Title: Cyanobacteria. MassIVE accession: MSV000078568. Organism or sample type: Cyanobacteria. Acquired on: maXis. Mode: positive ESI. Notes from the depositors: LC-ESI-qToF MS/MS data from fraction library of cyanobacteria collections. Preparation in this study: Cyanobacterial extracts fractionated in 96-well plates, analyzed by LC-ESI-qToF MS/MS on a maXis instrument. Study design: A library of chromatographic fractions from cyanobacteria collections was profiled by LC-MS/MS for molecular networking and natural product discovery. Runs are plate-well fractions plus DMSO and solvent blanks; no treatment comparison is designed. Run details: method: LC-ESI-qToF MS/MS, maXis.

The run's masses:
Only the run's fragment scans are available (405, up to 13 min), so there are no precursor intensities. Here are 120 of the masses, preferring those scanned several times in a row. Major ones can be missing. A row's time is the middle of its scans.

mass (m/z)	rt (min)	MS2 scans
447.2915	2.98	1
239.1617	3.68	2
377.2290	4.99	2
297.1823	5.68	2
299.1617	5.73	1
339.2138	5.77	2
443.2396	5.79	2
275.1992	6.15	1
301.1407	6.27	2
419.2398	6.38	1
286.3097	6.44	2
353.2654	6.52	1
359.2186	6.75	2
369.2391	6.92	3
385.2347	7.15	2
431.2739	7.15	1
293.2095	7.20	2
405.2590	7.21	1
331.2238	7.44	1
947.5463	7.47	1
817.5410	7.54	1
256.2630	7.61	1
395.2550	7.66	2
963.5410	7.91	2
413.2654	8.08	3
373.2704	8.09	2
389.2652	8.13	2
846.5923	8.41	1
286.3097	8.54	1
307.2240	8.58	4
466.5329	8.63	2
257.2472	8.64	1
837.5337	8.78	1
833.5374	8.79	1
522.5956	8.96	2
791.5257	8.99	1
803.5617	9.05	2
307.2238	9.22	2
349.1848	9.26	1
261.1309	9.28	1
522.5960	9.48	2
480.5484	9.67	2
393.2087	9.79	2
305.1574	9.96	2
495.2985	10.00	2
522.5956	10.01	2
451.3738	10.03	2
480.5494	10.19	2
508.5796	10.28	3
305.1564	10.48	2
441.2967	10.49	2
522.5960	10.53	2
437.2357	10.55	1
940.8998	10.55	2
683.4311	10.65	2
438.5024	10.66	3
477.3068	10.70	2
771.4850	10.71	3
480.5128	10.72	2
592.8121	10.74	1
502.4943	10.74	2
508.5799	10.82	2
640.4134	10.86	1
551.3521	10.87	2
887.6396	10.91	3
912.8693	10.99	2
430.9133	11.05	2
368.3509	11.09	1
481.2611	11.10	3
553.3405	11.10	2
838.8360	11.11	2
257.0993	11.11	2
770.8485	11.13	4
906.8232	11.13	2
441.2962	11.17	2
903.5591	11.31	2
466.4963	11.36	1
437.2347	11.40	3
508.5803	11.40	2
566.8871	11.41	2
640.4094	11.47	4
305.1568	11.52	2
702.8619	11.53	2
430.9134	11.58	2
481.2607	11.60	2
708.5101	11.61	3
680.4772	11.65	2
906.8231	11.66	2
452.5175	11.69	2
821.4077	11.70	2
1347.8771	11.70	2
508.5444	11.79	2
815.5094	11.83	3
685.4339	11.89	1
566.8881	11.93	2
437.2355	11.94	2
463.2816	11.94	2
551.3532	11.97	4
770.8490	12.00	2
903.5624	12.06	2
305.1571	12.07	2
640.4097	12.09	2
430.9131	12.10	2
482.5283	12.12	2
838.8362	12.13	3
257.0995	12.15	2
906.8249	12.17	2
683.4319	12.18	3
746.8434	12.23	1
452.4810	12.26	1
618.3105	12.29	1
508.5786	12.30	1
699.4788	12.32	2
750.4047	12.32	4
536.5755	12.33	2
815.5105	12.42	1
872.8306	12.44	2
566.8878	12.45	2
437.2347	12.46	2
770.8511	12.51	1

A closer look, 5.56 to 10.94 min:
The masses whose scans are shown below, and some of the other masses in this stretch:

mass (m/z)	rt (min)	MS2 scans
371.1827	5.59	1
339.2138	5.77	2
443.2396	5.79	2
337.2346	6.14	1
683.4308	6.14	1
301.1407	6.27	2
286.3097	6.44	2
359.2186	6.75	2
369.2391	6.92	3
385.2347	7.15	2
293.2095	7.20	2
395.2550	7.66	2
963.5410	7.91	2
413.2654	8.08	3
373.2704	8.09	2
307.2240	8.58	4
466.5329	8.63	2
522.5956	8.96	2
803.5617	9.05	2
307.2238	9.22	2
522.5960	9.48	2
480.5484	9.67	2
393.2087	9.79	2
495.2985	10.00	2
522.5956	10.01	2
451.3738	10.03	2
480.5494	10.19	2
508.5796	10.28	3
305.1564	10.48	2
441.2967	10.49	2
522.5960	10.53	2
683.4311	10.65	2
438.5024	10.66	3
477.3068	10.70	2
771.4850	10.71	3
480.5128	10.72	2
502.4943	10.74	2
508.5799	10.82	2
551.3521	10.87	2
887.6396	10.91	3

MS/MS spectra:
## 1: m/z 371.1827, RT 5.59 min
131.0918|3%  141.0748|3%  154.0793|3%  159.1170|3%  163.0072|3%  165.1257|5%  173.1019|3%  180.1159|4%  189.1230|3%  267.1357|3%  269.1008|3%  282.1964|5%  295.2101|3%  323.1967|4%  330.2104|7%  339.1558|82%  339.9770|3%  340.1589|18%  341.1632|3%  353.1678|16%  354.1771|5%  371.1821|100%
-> Tentative composition C20H28NaO5+.
Peak formulas, by exact mass: 159.1170 = C12H15+ | 339.1558 = C19H24NaO4+ (CH4O lost) | 371.1821 = C20H28NaO5+ precursor

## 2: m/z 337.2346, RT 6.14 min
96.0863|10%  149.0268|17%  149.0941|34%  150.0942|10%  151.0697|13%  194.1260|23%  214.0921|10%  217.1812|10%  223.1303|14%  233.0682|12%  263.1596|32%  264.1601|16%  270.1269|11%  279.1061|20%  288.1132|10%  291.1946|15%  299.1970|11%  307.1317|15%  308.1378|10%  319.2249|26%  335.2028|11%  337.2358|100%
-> Tentative composition C20H33O4+. This scan alone may not settle the call. Much of the strong signal is not assigned to this ion.

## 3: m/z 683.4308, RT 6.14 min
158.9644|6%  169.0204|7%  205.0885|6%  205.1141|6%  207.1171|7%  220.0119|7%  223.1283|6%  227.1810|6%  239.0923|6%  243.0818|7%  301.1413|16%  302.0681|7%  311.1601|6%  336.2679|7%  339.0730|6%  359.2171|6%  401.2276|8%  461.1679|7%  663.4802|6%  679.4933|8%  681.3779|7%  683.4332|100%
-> Tentative composition C35H64NaO11+. Another ion of the same compound would help confirm this.
Peak formulas, by exact mass: 207.1171 = C16H15+ | 223.1283 = C11H20NaO3+ | 227.1810 = C17H23+ | 239.0923 = C12H15O5+ | 359.2171 = C20H32NaO4+ | 683.4332 = C35H64NaO11+ precursor

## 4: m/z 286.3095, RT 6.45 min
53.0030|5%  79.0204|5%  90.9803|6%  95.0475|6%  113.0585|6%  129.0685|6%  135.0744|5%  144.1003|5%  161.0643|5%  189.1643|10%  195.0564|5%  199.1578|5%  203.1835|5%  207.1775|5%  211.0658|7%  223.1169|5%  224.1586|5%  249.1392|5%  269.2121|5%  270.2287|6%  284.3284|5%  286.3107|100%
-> Tentative composition C18H40NO+. This scan alone may not settle the call.

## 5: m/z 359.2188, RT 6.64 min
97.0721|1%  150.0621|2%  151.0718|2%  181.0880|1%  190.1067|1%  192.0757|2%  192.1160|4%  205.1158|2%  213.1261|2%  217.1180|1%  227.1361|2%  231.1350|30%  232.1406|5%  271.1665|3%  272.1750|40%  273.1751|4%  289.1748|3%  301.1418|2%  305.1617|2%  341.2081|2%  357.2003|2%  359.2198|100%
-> Tentative composition C20H32NaO4+. This scan alone may not settle the call.
Peak formulas, by exact mass: 151.0718 = C7H12NaO2+ | 213.1261 = C13H18NaO+ | 231.1350 = C13H20NaO2+ | 289.1748 = C16H26NaO3+ (C4H6O lost) | 341.2081 = C20H30NaO3+ (H2O lost) | 359.2198 = C20H32NaO4+ precursor

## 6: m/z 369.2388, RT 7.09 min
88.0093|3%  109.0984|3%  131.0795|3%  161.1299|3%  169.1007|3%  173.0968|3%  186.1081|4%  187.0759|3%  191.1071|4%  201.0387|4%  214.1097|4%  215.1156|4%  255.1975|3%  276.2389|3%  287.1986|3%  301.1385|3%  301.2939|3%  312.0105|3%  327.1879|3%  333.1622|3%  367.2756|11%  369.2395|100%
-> Tentative composition C22H34NaO3+. Another ion of the same compound would help confirm this.

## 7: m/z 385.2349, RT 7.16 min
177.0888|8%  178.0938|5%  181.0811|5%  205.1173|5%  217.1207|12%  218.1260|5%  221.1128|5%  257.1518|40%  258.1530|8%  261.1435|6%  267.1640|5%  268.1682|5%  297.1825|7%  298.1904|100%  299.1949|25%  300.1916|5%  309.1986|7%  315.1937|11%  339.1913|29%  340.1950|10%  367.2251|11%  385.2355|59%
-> Tentative composition C22H34NaO4+. This scan alone may not settle the call.
Peak formulas, by exact mass: 221.1128 = C11H18NaO3+ | 261.1435 = C14H22NaO3+ | 339.1913 = C20H28NaO3+ (C2H6O lost) | 367.2251 = C22H32NaO3+ (H2O lost) | 385.2355 = C22H34NaO4+ precursor

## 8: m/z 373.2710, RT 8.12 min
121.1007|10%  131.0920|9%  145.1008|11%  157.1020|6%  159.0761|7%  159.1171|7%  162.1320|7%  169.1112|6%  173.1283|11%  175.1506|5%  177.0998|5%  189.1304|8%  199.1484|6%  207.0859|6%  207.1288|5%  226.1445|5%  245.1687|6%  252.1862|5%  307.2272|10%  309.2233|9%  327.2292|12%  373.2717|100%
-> Tentative composition C24H37O3+.
Peak formulas, by exact mass: 121.1007 = C9H13+ | 145.1008 = C11H13+ | 157.1020 = C12H13+ | 159.1171 = C12H15+ | 199.1484 = C15H19+ | 307.2272 = C19H31O3+ (C5H6 lost) | 309.2233 = C22H29O+ | 327.2292 = C22H31O2+ (C2H6O lost) | 373.2717 = C24H37O3+ precursor

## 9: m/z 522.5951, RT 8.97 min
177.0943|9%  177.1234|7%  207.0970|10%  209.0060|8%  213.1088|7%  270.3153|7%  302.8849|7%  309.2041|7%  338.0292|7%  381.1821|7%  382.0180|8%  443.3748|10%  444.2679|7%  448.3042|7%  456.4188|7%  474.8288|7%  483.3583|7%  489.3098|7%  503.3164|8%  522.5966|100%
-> Tentative composition C36H76N+. This scan alone may not settle the call.

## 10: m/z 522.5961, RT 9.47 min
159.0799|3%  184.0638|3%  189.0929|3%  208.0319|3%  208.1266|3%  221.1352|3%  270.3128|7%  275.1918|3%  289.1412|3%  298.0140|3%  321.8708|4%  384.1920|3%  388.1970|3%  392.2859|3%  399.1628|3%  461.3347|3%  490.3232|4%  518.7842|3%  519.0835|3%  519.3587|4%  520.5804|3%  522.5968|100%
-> Tentative composition C36H76N+.

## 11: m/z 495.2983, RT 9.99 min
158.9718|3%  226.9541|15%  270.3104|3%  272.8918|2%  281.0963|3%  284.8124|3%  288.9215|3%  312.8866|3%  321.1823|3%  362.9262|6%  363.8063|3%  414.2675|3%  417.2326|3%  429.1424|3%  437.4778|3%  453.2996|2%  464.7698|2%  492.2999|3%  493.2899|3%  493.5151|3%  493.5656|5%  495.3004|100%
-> Tentative composition C29H45NaO3P+. Another ion of the same compound would help confirm this.

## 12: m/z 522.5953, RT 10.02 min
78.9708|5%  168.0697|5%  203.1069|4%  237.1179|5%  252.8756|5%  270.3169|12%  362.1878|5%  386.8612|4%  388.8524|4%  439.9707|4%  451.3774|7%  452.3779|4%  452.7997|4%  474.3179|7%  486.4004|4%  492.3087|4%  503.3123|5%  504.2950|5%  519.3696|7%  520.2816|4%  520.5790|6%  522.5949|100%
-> Tentative composition C36H76N+. This scan alone may not settle the call.

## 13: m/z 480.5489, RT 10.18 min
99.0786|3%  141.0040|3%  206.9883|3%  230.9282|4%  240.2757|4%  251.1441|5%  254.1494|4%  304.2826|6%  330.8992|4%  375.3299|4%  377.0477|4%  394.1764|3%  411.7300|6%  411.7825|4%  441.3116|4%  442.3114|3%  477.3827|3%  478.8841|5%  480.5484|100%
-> Tentative composition C33H70N+. This scan alone may not settle the call.

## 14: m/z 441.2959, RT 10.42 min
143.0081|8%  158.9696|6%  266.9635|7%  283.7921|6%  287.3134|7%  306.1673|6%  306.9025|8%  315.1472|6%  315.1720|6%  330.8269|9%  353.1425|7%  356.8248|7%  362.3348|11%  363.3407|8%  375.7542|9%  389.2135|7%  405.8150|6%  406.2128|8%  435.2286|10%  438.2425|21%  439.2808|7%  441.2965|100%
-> Tentative composition C26H42NaO4+. This scan alone may not settle the call.

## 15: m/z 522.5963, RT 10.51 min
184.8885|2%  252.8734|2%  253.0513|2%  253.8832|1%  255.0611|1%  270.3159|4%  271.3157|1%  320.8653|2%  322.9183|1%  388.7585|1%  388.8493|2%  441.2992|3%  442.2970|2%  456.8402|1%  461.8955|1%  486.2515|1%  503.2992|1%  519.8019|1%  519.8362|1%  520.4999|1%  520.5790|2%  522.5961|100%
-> Tentative composition C36H76N+.

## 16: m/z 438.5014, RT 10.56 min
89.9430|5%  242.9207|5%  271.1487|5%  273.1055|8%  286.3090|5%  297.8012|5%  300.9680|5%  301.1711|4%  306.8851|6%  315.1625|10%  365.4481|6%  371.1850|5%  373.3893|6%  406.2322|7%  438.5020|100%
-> Tentative composition C30H64N+. This scan alone may not settle the call.

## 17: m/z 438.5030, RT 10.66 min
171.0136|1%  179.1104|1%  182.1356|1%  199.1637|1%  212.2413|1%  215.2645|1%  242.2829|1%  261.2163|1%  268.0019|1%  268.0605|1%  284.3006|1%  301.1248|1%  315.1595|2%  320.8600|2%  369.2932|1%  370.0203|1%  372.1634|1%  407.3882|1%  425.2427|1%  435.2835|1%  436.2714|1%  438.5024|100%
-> Tentative composition C30H64N+. This scan alone may not settle the call.

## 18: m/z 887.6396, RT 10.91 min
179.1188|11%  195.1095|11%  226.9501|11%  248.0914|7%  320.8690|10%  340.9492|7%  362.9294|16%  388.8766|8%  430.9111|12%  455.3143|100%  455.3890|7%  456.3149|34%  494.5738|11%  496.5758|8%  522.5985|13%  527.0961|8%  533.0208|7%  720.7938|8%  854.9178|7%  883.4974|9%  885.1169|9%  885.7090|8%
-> Tentative composition C54H88NaO8+. This scan alone may not settle the call.

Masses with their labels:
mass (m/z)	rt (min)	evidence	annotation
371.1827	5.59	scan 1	tentatively C20H28NaO5+
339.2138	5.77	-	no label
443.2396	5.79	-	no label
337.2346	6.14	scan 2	tentatively C20H33O4+ (the spectrum may be mixed)
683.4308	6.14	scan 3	tentatively C35H64NaO11+
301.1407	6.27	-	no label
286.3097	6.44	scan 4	tentatively C18H40NO+
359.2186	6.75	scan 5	tentatively C20H32NaO4+
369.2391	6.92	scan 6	tentatively C22H34NaO3+
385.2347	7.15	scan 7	tentatively C22H34NaO4+
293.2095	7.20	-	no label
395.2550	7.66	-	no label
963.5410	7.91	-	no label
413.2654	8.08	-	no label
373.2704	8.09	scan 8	tentatively C24H37O3+
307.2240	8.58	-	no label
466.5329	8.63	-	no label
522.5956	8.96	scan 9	tentatively C36H76N+
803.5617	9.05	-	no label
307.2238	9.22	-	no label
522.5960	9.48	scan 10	tentatively C36H76N+
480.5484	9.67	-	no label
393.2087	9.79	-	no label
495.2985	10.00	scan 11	tentatively C29H45NaO3P+
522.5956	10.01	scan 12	tentatively C36H76N+
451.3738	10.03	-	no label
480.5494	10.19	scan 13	tentatively C33H70N+
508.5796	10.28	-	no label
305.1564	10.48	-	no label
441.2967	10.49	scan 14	tentatively C26H42NaO4+
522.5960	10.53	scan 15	tentatively C36H76N+
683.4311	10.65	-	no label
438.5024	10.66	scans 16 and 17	tentatively C30H64N+
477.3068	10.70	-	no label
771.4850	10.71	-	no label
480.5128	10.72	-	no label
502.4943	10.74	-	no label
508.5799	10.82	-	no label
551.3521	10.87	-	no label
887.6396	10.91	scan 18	tentatively C54H88NaO8+